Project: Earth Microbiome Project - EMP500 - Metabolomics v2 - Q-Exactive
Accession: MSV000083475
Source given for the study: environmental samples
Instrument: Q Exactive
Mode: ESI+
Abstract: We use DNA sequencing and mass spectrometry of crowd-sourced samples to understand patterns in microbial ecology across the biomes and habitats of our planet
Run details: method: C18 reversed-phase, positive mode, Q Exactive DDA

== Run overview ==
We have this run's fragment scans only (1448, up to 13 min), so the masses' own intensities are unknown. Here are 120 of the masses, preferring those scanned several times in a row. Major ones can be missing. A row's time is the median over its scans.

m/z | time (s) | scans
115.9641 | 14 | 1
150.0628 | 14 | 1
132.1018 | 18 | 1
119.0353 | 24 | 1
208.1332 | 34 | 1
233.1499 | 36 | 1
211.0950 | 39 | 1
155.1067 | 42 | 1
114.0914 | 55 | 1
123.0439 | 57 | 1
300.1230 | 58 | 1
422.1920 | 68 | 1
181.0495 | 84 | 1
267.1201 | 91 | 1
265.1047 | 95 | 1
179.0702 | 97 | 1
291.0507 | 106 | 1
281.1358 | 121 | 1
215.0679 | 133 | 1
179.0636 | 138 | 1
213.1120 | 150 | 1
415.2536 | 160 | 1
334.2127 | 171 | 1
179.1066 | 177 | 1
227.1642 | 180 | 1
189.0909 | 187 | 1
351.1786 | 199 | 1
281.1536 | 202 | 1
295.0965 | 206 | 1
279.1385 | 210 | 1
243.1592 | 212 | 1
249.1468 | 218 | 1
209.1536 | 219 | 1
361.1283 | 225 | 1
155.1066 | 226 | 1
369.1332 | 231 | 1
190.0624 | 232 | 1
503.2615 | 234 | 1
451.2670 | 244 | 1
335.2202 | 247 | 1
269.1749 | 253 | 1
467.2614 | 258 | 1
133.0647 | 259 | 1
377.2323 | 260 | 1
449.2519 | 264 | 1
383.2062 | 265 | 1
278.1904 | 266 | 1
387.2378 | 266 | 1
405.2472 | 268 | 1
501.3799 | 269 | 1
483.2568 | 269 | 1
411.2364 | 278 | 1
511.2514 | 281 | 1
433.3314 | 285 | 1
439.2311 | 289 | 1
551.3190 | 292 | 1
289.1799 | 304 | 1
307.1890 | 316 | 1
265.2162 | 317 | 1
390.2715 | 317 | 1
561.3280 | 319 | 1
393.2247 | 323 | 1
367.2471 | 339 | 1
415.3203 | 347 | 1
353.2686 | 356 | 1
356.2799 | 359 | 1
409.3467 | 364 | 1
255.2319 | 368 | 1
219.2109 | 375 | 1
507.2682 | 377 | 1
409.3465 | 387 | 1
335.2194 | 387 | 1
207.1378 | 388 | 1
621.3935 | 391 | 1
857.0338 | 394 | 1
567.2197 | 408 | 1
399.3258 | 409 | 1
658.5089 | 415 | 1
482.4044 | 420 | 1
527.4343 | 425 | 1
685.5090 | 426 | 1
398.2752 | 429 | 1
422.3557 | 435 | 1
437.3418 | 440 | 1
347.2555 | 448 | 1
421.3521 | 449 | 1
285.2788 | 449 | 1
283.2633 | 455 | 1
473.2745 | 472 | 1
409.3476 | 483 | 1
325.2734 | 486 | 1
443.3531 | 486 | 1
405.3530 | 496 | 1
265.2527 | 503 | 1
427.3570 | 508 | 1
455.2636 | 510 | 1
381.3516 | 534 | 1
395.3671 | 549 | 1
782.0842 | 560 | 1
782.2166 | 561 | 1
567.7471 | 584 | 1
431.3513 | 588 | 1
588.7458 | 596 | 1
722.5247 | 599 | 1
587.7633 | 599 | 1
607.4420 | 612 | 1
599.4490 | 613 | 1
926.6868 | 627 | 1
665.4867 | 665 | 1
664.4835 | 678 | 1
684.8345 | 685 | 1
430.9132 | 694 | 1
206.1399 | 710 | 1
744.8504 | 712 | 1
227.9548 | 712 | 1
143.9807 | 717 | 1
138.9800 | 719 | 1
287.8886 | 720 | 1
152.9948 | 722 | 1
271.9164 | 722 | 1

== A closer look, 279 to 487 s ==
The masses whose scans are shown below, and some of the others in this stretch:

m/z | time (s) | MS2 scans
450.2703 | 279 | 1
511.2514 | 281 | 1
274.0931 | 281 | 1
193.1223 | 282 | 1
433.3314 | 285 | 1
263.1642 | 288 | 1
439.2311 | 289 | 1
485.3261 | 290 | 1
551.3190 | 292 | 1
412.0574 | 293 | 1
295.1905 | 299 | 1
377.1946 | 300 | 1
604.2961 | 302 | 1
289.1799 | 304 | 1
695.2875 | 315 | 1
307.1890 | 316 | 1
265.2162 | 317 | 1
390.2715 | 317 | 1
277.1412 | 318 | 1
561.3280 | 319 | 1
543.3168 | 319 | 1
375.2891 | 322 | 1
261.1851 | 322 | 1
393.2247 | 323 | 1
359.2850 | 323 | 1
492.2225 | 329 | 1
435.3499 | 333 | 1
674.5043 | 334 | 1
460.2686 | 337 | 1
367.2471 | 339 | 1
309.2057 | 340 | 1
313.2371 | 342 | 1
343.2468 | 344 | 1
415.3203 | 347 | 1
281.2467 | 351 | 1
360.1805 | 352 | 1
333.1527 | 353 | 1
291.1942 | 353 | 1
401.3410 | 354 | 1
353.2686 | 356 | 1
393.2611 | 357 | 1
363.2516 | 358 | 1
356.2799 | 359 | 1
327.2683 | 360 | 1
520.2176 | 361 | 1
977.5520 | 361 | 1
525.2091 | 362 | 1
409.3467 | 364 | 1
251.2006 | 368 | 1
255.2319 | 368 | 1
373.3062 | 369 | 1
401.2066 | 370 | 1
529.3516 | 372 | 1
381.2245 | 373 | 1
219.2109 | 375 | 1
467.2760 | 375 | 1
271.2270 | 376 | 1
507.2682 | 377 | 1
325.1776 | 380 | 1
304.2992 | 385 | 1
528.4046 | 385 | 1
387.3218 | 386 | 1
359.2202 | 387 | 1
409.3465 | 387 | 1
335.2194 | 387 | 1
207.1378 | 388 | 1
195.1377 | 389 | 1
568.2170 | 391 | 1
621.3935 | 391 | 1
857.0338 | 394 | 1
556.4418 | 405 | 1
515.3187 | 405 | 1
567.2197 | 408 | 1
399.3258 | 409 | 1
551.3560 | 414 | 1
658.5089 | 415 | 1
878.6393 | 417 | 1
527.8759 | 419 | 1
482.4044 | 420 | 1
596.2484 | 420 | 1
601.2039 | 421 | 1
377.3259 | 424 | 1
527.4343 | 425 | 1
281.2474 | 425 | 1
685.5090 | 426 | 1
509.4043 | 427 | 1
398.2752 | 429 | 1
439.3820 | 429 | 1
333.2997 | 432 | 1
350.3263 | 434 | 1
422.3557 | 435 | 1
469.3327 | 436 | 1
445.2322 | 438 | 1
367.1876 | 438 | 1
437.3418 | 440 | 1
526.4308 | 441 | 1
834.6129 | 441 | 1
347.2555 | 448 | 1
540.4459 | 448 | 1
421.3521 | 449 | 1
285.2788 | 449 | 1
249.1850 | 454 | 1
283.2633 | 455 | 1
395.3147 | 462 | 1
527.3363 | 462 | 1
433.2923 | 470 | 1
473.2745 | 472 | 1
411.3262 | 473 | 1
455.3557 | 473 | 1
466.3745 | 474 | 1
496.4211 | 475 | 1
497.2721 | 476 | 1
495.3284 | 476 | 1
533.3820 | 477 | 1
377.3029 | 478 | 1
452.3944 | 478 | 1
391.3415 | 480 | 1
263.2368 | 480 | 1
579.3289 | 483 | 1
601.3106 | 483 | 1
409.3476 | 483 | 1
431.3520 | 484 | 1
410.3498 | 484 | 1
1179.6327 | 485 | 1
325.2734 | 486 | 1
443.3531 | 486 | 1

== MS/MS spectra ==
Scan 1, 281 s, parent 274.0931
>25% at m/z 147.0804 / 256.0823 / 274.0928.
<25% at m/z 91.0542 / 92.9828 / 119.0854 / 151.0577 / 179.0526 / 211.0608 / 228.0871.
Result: Ion C12H20NO2S2+, likely [M+H]+ of C12H19NO2S2; structure open.
Peak formulas, by exact mass:
274.0928 C12H20NO2S2+ (precursor)
256.0823 C12H18NOS2+ loss of H2O
228.0871 C11H18NS2+ loss of CH2O2
211.0608 C11H15S2+ loss of CH5NO2
179.0526 C10H11OS+
151.0577 C9H11S+
147.0804 C10H11O+
119.0854 C9H11+
92.9828 C2H5S2+
91.0542 C7H7+

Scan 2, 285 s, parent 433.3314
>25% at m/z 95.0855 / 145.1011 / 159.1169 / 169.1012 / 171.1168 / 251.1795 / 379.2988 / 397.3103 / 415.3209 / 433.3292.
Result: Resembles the [M+H-H2O]+ spectrum of 2alpha,3beta,12alpha,21,24(R),25-Hexahydroxylanost-8-ene (CC(C)(O)C(O)CCC(CO)C1CCC2(C)C3=C(CC(O)C12C)C1(C)CC(O)C(O)C(C)(C)C1CC3, m/z 491.3731); the precursor differs by -C3H6O. (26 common, 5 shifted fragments) Ion formula C27H45O4+. The scaffold is a hypothesis.
Peak formulas, by exact mass:
433.3292 C27H45O4+ (precursor)
415.3209 C27H43O3+ loss of H2O
397.3103 C27H41O2+ loss of 2 H2O
379.2988 C27H39O+ loss of 3 H2O
171.1168 C13H15+
169.1012 C13H13+
159.1169 C12H15+
145.1011 C11H13+
95.0855 C7H11+

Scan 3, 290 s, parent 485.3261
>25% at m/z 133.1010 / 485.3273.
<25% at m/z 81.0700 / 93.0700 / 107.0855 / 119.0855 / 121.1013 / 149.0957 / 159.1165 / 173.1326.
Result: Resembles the [M+H]+ spectrum of 11-Keto-beta-boswellic acid (CC1CCC2(C)CCC3(C)C(=C2C1C)CC(=O)C1C2(C)CCC(O)C(C)(C(=O)O)C2CCC13C, m/z 471.3469); the precursor differs by +O -H2. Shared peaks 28, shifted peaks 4. Likely C30H44O5, observed as [M+H]+. The scaffold is a hypothesis.
Peak formulas, by exact mass:
485.3273 C30H45O5+ (precursor)
173.1326 C13H17+
159.1165 C12H15+
149.0957 C10H13O+
133.1010 C10H13+
119.0855 C9H11+
107.0855 C8H11+
93.0700 C7H9+
81.0700 C6H9+

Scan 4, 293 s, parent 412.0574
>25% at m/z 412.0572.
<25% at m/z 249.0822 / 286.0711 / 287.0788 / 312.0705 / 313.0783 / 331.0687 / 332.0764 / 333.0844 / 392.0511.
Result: Likely Carboxylic acid celecoxib, NS(=O)(=O)c1ccc(-n2nc(C(F)(F)F)cc2-c2ccc(C(=O)O)cc2)cc1 (C17H12F3N3O4S, [M+H]+). Likely class: Azoles.
Ranked candidates for C17H12F3N3O4S [M+H]+:
82% Carboxylic acid celecoxib, NS(=O)(=O)c1ccc(-n2nc(C(F)(F)F)cc2-c2ccc(C(=O)O)cc2)cc1
18% something else
Peak formulas, by exact mass:
412.0572 C17H13F3N3O4S+ (precursor)
392.0511 C17H12F2N3O4S+ loss of HF
333.0844 C17H12F3N2O2+ from *c1ccc(-n2nc(C(F)(F)F)cc2-c2ccc(C(=O)O)cc2)cc1
332.0764 C17H11F3N2O2+•
331.0687 C17H10F3N2O2+ from *c1ccc(-n2nc(C(F)(F)F)cc2-c2ccc(C(=O)O)cc2)cc1
287.0788 C16H10F3N2+
249.0822 C16H10FN2+

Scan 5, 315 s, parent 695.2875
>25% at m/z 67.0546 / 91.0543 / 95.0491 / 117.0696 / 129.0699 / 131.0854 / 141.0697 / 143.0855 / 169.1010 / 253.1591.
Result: Ion C32H48NaO15+, likely [M+Na]+ of C32H48O15; structure open. This ion alone may not settle the call.
Peak formulas, by exact mass:
253.1591 C18H21O+
169.1010 C13H13+
143.0855 C11H11+
141.0697 C11H9+
131.0854 C10H11+
129.0699 C10H9+
117.0696 C9H9+
95.0491 C6H7O+
91.0543 C7H7+
67.0546 C5H7+

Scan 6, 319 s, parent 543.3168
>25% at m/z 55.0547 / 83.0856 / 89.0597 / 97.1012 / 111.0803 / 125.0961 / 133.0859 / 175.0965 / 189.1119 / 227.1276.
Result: Precursor ion composition C28H47O10+; no structure assigned.
Peak formulas, by exact mass:
227.1276 C12H19O4+
189.1119 C9H17O4+
175.0965 C8H15O4+
133.0859 C6H13O3+
125.0961 C8H13O+
111.0803 C7H11O+
97.1012 C7H13+
89.0597 C4H9O2+
83.0856 C6H11+
55.0547 C4H7+

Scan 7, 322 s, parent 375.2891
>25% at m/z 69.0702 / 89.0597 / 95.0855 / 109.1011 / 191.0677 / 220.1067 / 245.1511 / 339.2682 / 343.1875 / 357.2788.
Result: Ion formula C24H39O3+; adduct and structure open. Likely class: Steroids and steroid derivatives.
Ranked candidates for C24H38O3 [M+H]+:
8% CC(CCC(=O)O)C1CCC2C3C(=O)CC4CCCCC4(C)C3CCC12C
4% CC(CCC(=O)O)C1CCC2C3CCC4CCCCC4(C)C3C(=O)CC12C
88% something else
Peak formulas, by exact mass:
357.2788 C24H37O2+ loss of H2O
339.2682 C24H35O+ loss of 2 H2O
109.1011 C8H13+
95.0855 C7H11+
69.0702 C5H9+

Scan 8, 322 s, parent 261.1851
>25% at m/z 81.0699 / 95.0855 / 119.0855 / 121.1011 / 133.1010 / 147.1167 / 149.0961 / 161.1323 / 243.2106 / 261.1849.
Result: Ion formula C17H25O2+; adduct and structure open.
Peak formulas, by exact mass:
261.1849 C17H25O2+ (precursor)
161.1323 C12H17+
149.0961 C10H13O+
147.1167 C11H15+
133.1010 C10H13+
119.0855 C9H11+
95.0855 C7H11+
81.0699 C6H9+

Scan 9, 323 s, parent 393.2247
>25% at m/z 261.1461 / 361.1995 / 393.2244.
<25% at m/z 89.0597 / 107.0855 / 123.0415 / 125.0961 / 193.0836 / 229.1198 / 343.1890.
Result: Ion C20H34NaO6+, likely [M+Na]+ of C20H34O6; structure open.
Peak formulas, by exact mass:
393.2244 C20H34NaO6+ (precursor)
361.1995 C19H30NaO5+ loss of CH4O
261.1461 C14H22NaO3+
229.1198 C13H18NaO2+
193.0836 C9H14NaO3+
125.0961 C8H13O+
123.0415 C5H8NaO2+
107.0855 C8H11+
89.0597 C4H9O2+

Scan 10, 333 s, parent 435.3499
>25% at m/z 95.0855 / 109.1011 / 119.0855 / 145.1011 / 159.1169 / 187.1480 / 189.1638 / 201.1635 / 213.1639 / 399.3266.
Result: Fragments with one fitting formula: 159.1169 C12H15+, 145.1011 C11H13+, 119.0855 C9H11+, 109.1011 C8H13+, 95.0855 C7H11+. Ranked ion formulas (unconfirmed): C24H51O4S+, score 0.18.

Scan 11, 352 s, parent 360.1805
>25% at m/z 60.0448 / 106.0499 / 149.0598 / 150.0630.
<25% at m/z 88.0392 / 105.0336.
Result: Precursor ion composition C20H26NO5+; no structure assigned.
Peak formulas, by exact mass:
149.0598 C9H9O2+
106.0499 C3H8NO3+
105.0336 C7H5O+
88.0392 C3H6NO2+
60.0448 C2H6NO+

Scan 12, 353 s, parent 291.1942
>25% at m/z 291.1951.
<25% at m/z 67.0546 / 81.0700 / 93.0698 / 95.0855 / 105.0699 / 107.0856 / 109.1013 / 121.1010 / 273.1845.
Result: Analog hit: FA 18:3;O | [M+H]+ | delta -4.0313 | -H4. (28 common, 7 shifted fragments) So [M+H]+ of C18H26O3. The scaffold is a hypothesis.
Peak formulas, by exact mass:
291.1951 C18H27O3+ (precursor)
273.1845 C18H25O2+ loss of H2O
109.1013 C8H13+
107.0856 C8H11+
105.0699 C8H9+
95.0855 C7H11+
93.0698 C7H9+
81.0700 C6H9+
67.0546 C5H7+

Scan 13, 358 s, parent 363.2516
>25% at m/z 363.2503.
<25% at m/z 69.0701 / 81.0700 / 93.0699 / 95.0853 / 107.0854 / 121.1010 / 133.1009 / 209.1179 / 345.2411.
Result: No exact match. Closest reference: FA 18:3;O2 ([M+H-H2O]+ 293.2111), shifted by +70.0419 (+C4H6O). (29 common, 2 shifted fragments) Ion formula C22H35O4+. The link is tentative.
Peak formulas, by exact mass:
363.2503 C22H35O4+ (precursor)
345.2411 C22H33O3+ loss of H2O
133.1009 C10H13+
107.0854 C8H11+
95.0853 C7H11+
93.0699 C7H9+
81.0700 C6H9+
69.0701 C5H9+

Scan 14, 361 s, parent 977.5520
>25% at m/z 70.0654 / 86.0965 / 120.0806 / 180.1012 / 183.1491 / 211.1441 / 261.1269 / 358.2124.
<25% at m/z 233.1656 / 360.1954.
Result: Ion formula C51H77N8O9S+; adduct and structure open. Likely class: Carboxylic acids and derivatives.
Peak formulas, by exact mass:
233.1656 C14H21N2O+
183.1491 C10H19N2O+
180.1012 C10H14NO2+
120.0806 C8H10N+
86.0965 C5H12N+
70.0654 C4H8N+

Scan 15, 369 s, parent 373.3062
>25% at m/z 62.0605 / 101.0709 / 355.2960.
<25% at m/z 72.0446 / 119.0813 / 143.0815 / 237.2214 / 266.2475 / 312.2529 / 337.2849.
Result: Ion C20H41N2O4+, likely [M+H]+ of C20H40N2O4; structure open. Likely class: Carboxylic acids and derivatives.
Ranked candidates for C20H40N2O4 [M+H]+:
20% CCCCCCCCCCCCCC(O)CC(=O)NCC(=O)NCCO (in silico)
80% something else
Peak formulas, by exact mass:
355.2960 C20H39N2O3+ loss of H2O
337.2849 C20H37N2O2+ loss of 2 H2O
312.2529 C18H34NO3+ loss of C2H7NO
266.2475 C17H32NO+
237.2214 C16H29O+
143.0815 C6H11N2O2+
119.0813 C4H11N2O2+
101.0709 C4H9N2O+
72.0446 C3H6NO+
62.0605 C2H8NO+

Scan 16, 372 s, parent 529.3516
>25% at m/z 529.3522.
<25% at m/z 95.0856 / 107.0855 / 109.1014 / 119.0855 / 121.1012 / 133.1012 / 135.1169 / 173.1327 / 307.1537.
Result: Ion C32H49O6+, likely [M+H]+ of C32H48O6; structure open.
Peak formulas, by exact mass:
529.3522 C32H49O6+ (precursor)
307.1537 C17H23O5+
173.1327 C13H17+
135.1169 C10H15+
133.1012 C10H13+
119.0855 C9H11+
109.1014 C8H13+
107.0855 C8H11+
95.0856 C7H11+

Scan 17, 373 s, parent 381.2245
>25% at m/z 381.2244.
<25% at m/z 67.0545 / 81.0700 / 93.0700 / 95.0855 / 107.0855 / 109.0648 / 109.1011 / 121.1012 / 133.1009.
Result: Ion formula C19H34NaO6+; adduct and structure open. This ion alone may not settle the call.
Peak formulas, by exact mass:
381.2244 C19H34NaO6+ (precursor)
133.1009 C10H13+
109.1011 C8H13+
109.0648 C7H9O+
107.0855 C8H11+
95.0855 C7H11+
93.0700 C7H9+
81.0700 C6H9+
67.0545 C5H7+

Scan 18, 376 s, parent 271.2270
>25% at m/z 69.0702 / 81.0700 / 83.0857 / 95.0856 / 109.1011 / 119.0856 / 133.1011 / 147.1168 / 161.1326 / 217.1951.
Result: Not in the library, but it fragments like Nephrosteranic acid (CCCCCCCCCCCC1OC(=O)C(C)C1C(=O)O) offset by -27.9949 = -CO. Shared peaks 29, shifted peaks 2. That gives C16H30O3 ([M+H]+). The link is tentative.
Peak formulas, by exact mass:
217.1951 C16H25+ loss of 3 H2O
147.1168 C11H15+
133.1011 C10H13+
119.0856 C9H11+
109.1011 C8H13+
95.0856 C7H11+
83.0857 C6H11+
81.0700 C6H9+
69.0702 C5H9+

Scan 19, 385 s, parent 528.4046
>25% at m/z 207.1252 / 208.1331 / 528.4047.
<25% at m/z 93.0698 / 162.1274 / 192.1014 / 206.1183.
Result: Ranked ion formulas (unconfirmed): C33H54NO4+, score 0.86. Assuming C33H54NO4+: peaks explained: 208.1331 C12H18NO2+, 206.1183 C12H16NO2+, 192.1014 C11H14NO2+, 162.1274 C11H16N+, 93.0698 C7H9+.

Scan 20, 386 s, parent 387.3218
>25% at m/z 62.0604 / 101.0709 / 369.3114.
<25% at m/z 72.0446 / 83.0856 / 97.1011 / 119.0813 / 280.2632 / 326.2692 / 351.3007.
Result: Ion C21H43N2O4+, likely [M+H]+ of C21H42N2O4; structure open. Likely class: Carboxylic acids and derivatives.
Peak formulas, by exact mass:
369.3114 C21H41N2O3+ loss of H2O
351.3007 C21H39N2O2+ loss of 2 H2O
326.2692 C19H36NO3+ loss of C2H7NO
280.2632 C18H34NO+
119.0813 C4H11N2O2+
101.0709 C4H9N2O+
97.1011 C7H13+
83.0856 C6H11+
72.0446 C3H6NO+
62.0604 C2H8NO+

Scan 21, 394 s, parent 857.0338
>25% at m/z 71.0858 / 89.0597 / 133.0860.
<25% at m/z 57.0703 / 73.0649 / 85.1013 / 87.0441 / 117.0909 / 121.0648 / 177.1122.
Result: Fragments with one fitting formula: 133.0860 C6H13O3+, 121.0648 C8H9O+, 117.0909 C6H13O2+, 89.0597 C4H9O2+, 87.0441 C4H7O2+, 85.1013 C6H13+, 73.0649 C4H9O+, 71.0858 C5H11+, 57.0703 C4H9+. Commonly read as 133.0860 (polyethylene glycol unit), 89.0597 (polyethylene glycol unit), though other structures fit.

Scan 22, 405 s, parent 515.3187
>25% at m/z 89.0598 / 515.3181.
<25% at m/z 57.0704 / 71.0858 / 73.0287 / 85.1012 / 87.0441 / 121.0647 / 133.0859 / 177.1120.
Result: Fragments with one fitting formula: 133.0859 C6H13O3+, 121.0647 C8H9O+, 89.0598 C4H9O2+, 87.0441 C4H7O2+, 85.1012 C6H13+, 73.0287 C3H5O2+, 71.0858 C5H11+, 57.0704 C4H9+. Commonly read as 133.0859 (polyethylene glycol unit), 89.0598 (polyethylene glycol unit), though other structures fit.

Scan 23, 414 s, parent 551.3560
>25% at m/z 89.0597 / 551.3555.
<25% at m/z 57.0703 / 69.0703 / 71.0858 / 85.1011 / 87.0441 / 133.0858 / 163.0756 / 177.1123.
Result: Ion C29H52NaO8+, likely [M+Na]+ of C29H52O8; structure open.
Ranked candidates for C29H52O8 [M+Na]+:
36% CCCCCCC(C)(C)c1ccc(OCCOCCOCCOCCOCCOCCOCCO)cc1
5% CCCCCCCCCc1ccc(OCCOCCOCCOCCOCCOCCOCCO)cc1
59% something else
Peak formulas, by exact mass:
551.3555 C29H52NaO8+ (precursor)
163.0756 C10H11O2+
87.0441 C4H7O2+
85.1011 C6H13+
71.0858 C5H11+
69.0703 C5H9+
57.0703 C4H9+

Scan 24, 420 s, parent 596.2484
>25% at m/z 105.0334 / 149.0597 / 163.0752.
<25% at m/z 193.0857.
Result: Ion C32H38NO10+, likely [M+NH4]+ of C32H34O10; structure open.
Peak formulas, by exact mass:
193.0857 C11H13O3+
163.0752 C10H11O2+
149.0597 C9H9O2+
105.0334 C7H5O+

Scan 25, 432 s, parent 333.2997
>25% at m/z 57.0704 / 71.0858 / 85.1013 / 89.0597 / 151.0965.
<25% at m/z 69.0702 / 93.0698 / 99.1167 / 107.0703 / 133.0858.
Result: Tentatively 2-[2-(2-tridecoxyethoxy)ethoxy]ethanol, CCCCCCCCCCCCCOCCOCCOCCO or a related isomer (C19H40O4, [M+H]+). Likely class: Organooxygen compounds.
Peak formulas, by exact mass:
151.0965 C6H15O4+
107.0703 C4H11O3+
99.1167 C7H15+
93.0698 C7H9+
85.1013 C6H13+
71.0858 C5H11+
69.0702 C5H9+
57.0704 C4H9+

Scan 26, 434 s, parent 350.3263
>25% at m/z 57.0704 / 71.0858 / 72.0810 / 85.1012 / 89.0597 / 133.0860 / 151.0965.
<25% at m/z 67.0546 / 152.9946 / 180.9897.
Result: Appears at about the same time as scan 25, and together they fit one molecule, C19H40O4, as [M+H]+ there and [M+NH4]+ here. The ion is then C19H44NO4+.
Peak formulas, by exact mass:
151.0965 C6H15O4+
85.1012 C6H13+
71.0858 C5H11+
67.0546 C5H7+
57.0704 C4H9+

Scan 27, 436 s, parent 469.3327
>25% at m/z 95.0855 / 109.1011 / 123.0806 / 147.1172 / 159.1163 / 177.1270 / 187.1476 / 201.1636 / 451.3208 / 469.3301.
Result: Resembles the [M+H]+ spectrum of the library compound (CC(=CCCC(C)C1CCC2(C)C3=CCC4C(C)(C)C(=O)CCC4(C)C3CCC12C)C(=O)O, m/z 455.3520); the precursor differs by +O -H2. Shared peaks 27, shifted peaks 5. Likely C30H44O4, observed as [M+H]+. Treat the relationship as a lead only.
Peak formulas, by exact mass:
469.3301 C30H45O4+ (precursor)
451.3208 C30H43O3+ loss of H2O
201.1636 C15H21+
187.1476 C14H19+
177.1270 C12H17O+
159.1163 C12H15+
147.1172 C11H15+
123.0806 C8H11O+
109.1011 C8H13+
95.0855 C7H11+

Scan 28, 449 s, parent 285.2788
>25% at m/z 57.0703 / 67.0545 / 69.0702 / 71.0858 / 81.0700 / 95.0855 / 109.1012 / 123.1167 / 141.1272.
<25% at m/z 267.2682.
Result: Ion C18H37O2+, likely [M+H]+ of C18H36O2; structure open.
Peak formulas, by exact mass:
267.2682 C18H35O+ loss of H2O
141.1272 C9H17O+
123.1167 C9H15+
109.1012 C8H13+
95.0855 C7H11+
81.0700 C6H9+
71.0858 C5H11+
69.0702 C5H9+
67.0545 C5H7+
57.0703 C4H9+

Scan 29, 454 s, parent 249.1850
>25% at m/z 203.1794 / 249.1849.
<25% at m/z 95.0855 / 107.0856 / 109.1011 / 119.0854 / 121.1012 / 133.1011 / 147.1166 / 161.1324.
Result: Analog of b-Caryophyllene oxide (C=C1CCC2OC2(C)CCC2C1CC2(C)C); mass difference +27.9949, +CO. 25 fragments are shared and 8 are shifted. That gives C16H24O2 ([M+H]+). The scaffold is a hypothesis.
Peak formulas, by exact mass:
249.1849 C16H25O2+ (precursor)
203.1794 C15H23+ loss of CH2O2
161.1324 C12H17+ loss of C4H8O2
147.1166 C11H15+
133.1011 C10H13+
119.0854 C9H11+
109.1011 C8H13+
107.0856 C8H11+
95.0855 C7H11+

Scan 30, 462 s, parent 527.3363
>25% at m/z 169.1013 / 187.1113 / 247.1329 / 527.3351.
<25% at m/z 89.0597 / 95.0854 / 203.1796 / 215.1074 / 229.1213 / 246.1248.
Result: Ion formula probably C32H47O6+.
Peak formulas, by exact mass:
527.3351 C32H47O6+ (precursor)
247.1329 C15H19O3+
246.1248 C15H18O3+•
229.1213 C15H17O2+
215.1074 C14H15O2+
203.1796 C15H23+
187.1113 C13H15O+
169.1013 C13H13+
95.0854 C7H11+

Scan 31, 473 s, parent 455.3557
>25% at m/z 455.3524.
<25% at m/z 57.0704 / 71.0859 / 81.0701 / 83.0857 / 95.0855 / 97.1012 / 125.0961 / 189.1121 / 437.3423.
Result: Fragments with one fitting formula: 125.0961 C8H13O+, 97.1012 C7H13+, 95.0855 C7H11+, 83.0857 C6H11+, 81.0701 C6H9+, 71.0859 C5H11+, 57.0704 C4H9+.

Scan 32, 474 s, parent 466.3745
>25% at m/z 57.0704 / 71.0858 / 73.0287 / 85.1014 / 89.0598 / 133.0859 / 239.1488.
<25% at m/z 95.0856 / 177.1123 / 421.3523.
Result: Ion C24H52NO7+, likely [M+NH4]+ of C24H48O7; structure open. Likely class: Carboxylic acids and derivatives. A better scan would help confirm this.
Ranked candidates for C24H48O7 [M+NH4]+:
6% CCCCCCCCCCCCCC(=O)OCCOCCOCCOCCOCCO
5% CCCCCCCCCCCCCOCCOCCOCCOCCOCCOC=O (in silico)
3% CCCCCCCCCCCCOCCOCCOCCOCCOCCOC(C)=O
86% something else
Peak formulas, by exact mass:
421.3523 C23H49O6+ loss of CH3NO
239.1488 C10H23O6+
95.0856 C7H11+
85.1014 C6H13+
73.0287 C3H5O2+
71.0858 C5H11+
57.0704 C4H9+

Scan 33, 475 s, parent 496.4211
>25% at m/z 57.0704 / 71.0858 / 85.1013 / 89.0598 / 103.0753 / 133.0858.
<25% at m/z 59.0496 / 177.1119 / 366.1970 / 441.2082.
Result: Tentatively 3,6,9,12,15,18-Hexaoxadotriacontan-1-ol, CCCCCCCCCCCCCCOCCOCCOCCOCCOCCOCCO or a related isomer (C26H54O7, [M+NH4]+). Likely class: Organooxygen compounds.
Peak formulas, by exact mass:
103.0753 C5H11O2+
85.1013 C6H13+
71.0858 C5H11+
59.0496 C3H7O+
57.0704 C4H9+

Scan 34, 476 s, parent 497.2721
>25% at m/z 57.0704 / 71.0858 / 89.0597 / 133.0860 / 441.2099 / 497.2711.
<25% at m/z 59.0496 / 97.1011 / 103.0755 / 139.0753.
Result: Ion C24H42NaO9+, likely [M+Na]+ of C24H42O9; structure open. A better scan would help confirm this.
Peak formulas, by exact mass:
497.2711 C24H42NaO9+ (precursor)
441.2099 C20H34NaO9+ loss of C4H8
139.0753 C8H11O2+
133.0860 C6H13O3+
103.0755 C5H11O2+
97.1011 C7H13+
89.0597 C4H9O2+
71.0858 C5H11+
59.0496 C3H7O+
57.0704 C4H9+

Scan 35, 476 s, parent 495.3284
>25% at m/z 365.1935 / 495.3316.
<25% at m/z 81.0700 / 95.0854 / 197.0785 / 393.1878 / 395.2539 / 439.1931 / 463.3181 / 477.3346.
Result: Ion formula probably C26H48NaO7+. This ion alone may not settle the call.
Peak formulas, by exact mass:
495.3316 C26H48NaO7+ (precursor)
365.1935 C18H30NaO6+
197.0785 C8H14NaO4+
95.0854 C7H11+
81.0700 C6H9+

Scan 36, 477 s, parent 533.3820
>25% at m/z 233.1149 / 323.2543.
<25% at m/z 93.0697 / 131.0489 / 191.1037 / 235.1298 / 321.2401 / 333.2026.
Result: Ion formula probably C30H54NaO6+.
Peak formulas, by exact mass:
333.2026 C18H30NaO4+
321.2401 C18H34NaO3+
235.1298 C12H20NaO3+
233.1149 C12H18NaO3+
191.1037 C10H16NaO2+
131.0489 C9H7O+
93.0697 C7H9+

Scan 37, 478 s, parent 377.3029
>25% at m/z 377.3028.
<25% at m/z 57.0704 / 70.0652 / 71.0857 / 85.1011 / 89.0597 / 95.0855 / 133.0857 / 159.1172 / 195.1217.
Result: Fragments with one fitting formula: 159.1172 C12H15+, 133.0857 C6H13O3+, 95.0855 C7H11+, 89.0597 C4H9O2+, 85.1011 C6H13+, 71.0857 C5H11+, 70.0652 C4H8N+, 57.0704 C4H9+. Commonly read as 133.0857 (polyethylene glycol unit), 89.0597 (polyethylene glycol unit), 70.0652 (proline immonium), though other structures fit.

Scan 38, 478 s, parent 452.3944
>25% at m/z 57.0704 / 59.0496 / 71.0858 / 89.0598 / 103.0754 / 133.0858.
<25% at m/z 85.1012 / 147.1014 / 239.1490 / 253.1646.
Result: Tentatively CCCCCCCCCCCCCCOCCOCCOCCOCCOCCO or a related isomer (C24H50O6, [M+NH4]+). Likely class: Organooxygen compounds.
Peak formulas, by exact mass:
253.1646 C11H25O6+
239.1490 C10H23O6+
147.1014 C7H15O3+
103.0754 C5H11O2+
85.1012 C6H13+
71.0858 C5H11+
59.0496 C3H7O+
57.0704 C4H9+

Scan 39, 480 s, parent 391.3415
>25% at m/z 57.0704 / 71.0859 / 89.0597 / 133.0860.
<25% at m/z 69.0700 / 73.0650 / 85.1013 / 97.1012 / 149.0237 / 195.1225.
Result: Tentatively 2-[2-[2-(2-tetradecoxyethoxy)ethoxy]ethoxy]ethanol, CCCCCCCCCCCCCCOCCOCCOCCOCCO or a related isomer (C22H46O5, [M+H]+). Likely class: Organooxygen compounds.
Peak formulas, by exact mass:
195.1225 C8H19O5+
97.1012 C7H13+
85.1013 C6H13+
73.0650 C4H9O+
71.0859 C5H11+
69.0700 C5H9+
57.0704 C4H9+

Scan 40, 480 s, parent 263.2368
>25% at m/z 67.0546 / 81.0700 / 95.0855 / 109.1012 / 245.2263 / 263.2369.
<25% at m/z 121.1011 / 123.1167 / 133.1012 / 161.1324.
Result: Ion formula C18H31O+; adduct and structure open. Likely class: Fatty Acyls.
Peak formulas, by exact mass:
263.2369 C18H31O+ (precursor)
245.2263 C18H29+ loss of H2O
161.1324 C12H17+
133.1012 C10H13+
123.1167 C9H15+
109.1012 C8H13+
95.0855 C7H11+
81.0700 C6H9+
67.0546 C5H7+

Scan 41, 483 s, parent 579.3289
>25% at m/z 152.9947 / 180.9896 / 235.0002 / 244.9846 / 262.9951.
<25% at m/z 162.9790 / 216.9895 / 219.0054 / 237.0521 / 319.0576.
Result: Ion formula probably C28H52O10P+.
Peak formulas, by exact mass:
262.9951 C8H8O8P+
244.9846 C8H6O7P+
237.0521 C8H14O6P+
235.0002 C7H8O7P+
219.0054 C7H8O6P+
216.9895 C7H6O6P+
180.9896 C4H6O6P+
162.9790 C4H4O5P+
152.9947 C3H6O5P+

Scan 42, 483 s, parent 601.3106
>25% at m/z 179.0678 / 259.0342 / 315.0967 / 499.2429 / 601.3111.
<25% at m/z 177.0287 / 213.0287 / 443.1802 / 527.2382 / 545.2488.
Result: Ion C28H51NaO10P+, likely [M+Na]+ of C28H51O10P; structure open.
Peak formulas, by exact mass:
601.3111 C28H51NaO10P+ (precursor)
545.2488 C24H43NaO10P+ loss of C4H8
527.2382 C24H41NaO9P+ loss of C4H10O
499.2429 C23H41NaO8P+
443.1802 C19H33NaO8P+
315.0967 C12H21NaO6P+
259.0342 C8H13NaO6P+
213.0287 C7H11NaO4P+
179.0678 C8H12NaO3+
177.0287 C4H11NaO4P+

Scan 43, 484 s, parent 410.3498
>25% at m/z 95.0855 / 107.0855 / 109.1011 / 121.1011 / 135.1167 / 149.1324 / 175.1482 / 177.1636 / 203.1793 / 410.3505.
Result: Ion formula C29H45O+; adduct and structure open. The selected precursor is its M+1 isotope peak.

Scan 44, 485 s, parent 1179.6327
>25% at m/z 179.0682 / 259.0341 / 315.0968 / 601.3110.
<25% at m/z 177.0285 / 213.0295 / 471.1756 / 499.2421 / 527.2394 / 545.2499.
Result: Comes out with scan 42, and the two masses fit one molecule, C28H51O10P, as [M+Na]+ there and [2M+Na]+ here. That would make the ion C56H102NaO20P2+.
Peak formulas, by exact mass:
315.0968 C12H21NaO6P+
259.0341 C8H13NaO6P+
213.0295 C7H11NaO4P+
179.0682 C8H12NaO3+
177.0285 C4H11NaO4P+

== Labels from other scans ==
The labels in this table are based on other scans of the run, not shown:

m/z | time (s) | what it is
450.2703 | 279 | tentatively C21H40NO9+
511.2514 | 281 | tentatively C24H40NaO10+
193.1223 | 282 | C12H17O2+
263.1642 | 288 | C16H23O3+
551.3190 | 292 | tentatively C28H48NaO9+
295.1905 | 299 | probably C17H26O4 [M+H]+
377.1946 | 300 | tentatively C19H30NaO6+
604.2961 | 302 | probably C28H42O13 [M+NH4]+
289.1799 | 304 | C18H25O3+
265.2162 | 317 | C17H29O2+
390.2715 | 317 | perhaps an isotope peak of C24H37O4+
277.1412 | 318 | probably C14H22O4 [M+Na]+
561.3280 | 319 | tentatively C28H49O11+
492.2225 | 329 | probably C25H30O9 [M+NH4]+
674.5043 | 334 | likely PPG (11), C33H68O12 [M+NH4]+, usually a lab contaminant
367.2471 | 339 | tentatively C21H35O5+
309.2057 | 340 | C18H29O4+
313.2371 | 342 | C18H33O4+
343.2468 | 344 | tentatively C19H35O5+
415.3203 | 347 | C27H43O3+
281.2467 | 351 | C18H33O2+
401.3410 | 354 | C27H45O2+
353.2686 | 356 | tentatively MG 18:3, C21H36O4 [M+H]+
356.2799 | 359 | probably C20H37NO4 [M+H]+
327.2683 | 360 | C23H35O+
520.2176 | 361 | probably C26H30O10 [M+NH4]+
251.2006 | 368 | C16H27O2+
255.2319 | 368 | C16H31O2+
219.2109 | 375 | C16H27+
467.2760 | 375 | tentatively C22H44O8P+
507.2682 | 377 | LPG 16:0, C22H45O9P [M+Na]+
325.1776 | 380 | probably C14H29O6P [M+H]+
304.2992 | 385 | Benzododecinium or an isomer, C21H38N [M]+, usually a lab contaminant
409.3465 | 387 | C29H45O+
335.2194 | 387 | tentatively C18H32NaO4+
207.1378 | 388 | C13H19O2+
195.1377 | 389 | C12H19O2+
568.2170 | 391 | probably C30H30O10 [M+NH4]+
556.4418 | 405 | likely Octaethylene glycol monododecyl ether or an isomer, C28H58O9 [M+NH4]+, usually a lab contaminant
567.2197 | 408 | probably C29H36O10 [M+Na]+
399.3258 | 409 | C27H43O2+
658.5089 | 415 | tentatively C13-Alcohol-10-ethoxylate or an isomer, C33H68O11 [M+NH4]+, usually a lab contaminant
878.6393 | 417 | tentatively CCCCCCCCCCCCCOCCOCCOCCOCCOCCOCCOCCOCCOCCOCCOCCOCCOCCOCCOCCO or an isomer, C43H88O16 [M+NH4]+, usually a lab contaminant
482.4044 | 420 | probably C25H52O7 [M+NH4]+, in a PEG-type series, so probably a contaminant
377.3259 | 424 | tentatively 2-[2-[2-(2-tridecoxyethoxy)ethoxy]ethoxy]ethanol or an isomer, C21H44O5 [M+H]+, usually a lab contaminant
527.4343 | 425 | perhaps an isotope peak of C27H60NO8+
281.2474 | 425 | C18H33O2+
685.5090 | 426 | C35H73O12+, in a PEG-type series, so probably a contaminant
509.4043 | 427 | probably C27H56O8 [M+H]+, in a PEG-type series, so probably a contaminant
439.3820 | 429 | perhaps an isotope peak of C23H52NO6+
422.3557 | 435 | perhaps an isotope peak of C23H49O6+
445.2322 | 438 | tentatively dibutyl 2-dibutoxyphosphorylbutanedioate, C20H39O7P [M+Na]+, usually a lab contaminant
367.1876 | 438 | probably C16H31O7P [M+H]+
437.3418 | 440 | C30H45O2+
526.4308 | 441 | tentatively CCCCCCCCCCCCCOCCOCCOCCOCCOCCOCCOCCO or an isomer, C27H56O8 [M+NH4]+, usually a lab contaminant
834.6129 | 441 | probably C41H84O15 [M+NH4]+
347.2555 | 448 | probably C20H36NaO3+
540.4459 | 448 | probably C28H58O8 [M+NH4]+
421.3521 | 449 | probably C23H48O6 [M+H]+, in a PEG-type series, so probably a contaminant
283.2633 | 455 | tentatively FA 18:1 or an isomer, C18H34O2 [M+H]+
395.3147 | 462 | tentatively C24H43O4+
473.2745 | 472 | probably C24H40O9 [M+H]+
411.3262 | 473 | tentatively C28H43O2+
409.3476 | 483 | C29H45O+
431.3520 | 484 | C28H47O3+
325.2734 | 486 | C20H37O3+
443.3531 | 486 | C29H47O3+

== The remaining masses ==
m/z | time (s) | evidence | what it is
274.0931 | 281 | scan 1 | probably C12H19NO2S2 [M+H]+
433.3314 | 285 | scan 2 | C27H45O4+
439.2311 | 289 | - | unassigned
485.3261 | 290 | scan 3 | probably C30H44O5 [M+H]+
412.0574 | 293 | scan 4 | likely Carboxylic acid celecoxib, C17H12F3N3O4S [M+H]+
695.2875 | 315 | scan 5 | probably C32H48O15 [M+Na]+
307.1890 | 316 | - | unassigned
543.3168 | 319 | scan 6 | C28H47O10+
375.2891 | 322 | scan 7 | C24H39O3+
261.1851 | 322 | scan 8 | C17H25O2+
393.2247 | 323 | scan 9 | probably C20H34O6 [M+Na]+
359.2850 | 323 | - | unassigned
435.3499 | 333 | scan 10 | unassigned
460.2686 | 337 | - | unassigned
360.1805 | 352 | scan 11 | C20H26NO5+
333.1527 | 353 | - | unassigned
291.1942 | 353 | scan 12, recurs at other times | probably C18H26O3 [M+H]+ (perhaps background, or a peak's tail)
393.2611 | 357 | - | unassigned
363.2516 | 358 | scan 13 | C22H35O4+
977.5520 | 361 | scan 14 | C51H77N8O9S+
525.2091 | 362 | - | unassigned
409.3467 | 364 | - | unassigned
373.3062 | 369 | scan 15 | probably C20H40N2O4 [M+H]+
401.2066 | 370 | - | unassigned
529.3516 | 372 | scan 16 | probably C32H48O6 [M+H]+
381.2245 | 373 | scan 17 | probably C19H34NaO6+
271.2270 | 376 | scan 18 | probably C16H30O3 [M+H]+
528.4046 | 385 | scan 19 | unassigned
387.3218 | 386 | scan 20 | probably C21H42N2O4 [M+H]+
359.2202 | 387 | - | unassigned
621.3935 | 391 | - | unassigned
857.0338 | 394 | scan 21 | unassigned
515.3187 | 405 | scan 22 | unassigned
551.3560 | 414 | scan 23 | probably C29H52O8 [M+Na]+
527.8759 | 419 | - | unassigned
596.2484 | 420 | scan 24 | probably C32H34O10 [M+NH4]+
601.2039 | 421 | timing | probably [M+Na]+ of the molecule that gives 596.2484 (C32H34O10)
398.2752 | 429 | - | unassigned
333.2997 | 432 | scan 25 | tentatively 2-[2-(2-tridecoxyethoxy)ethoxy]ethanol or an isomer, C19H40O4 [M+H]+, usually a lab contaminant
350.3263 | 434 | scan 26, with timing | probably [M+NH4]+ of the molecule that gives 333.2997 (tentatively 2-[2-(2-tridecoxyethoxy)ethoxy]ethanol or an isomer), usually a lab contaminant
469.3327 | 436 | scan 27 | probably C30H44O4 [M+H]+
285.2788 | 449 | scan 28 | probably C18H36O2 [M+H]+
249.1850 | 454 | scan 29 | probably C16H24O2 [M+H]+
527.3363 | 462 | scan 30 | tentatively C32H47O6+
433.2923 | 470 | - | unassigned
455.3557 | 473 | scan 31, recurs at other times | unassigned (perhaps background, or a peak's tail)
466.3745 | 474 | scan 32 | probably C24H48O7 [M+NH4]+
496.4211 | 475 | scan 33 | tentatively 3,6,9,12,15,18-Hexaoxadotriacontan-1-ol or an isomer, C26H54O7 [M+NH4]+, usually a lab contaminant
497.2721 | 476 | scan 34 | probably C24H42O9 [M+Na]+
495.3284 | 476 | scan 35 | tentatively C26H48NaO7+
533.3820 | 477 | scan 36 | tentatively C30H54NaO6+
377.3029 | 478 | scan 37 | unassigned
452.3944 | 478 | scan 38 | tentatively CCCCCCCCCCCCCCOCCOCCOCCOCCOCCO or an isomer, C24H50O6 [M+NH4]+, usually a lab contaminant
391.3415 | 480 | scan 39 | tentatively 2-[2-[2-(2-tetradecoxyethoxy)ethoxy]ethoxy]ethanol or an isomer, C22H46O5 [M+H]+, usually a lab contaminant
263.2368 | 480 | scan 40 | C18H31O+
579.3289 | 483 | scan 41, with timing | probably [M+H]+ of the molecule that gives 601.3106 (C28H51O10P)
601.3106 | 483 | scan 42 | probably C28H51O10P [M+Na]+
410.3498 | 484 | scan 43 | perhaps an isotope peak of C29H45O+
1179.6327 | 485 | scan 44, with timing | probably [2M+Na]+ of the molecule that gives 601.3106 (C28H51O10P)

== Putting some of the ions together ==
- At 420 s, 2 masses probably come from one molecule, C32H34O10: 596.2484 [M+NH4]+ and 601.2039 [M+Na]+.
- At 432 s, 2 masses probably come from one molecule, tentatively 2-[2-(2-tridecoxyethoxy)ethoxy]ethanol or an isomer (C19H40O4), usually a lab contaminant: 333.2997 [M+H]+ and 350.3263 [M+NH4]+.
- At 483 s, 3 masses probably come from one molecule, C28H51O10P: 601.3106 [M+Na]+, 579.3289 [M+H]+ and 1179.6327 [2M+Na]+.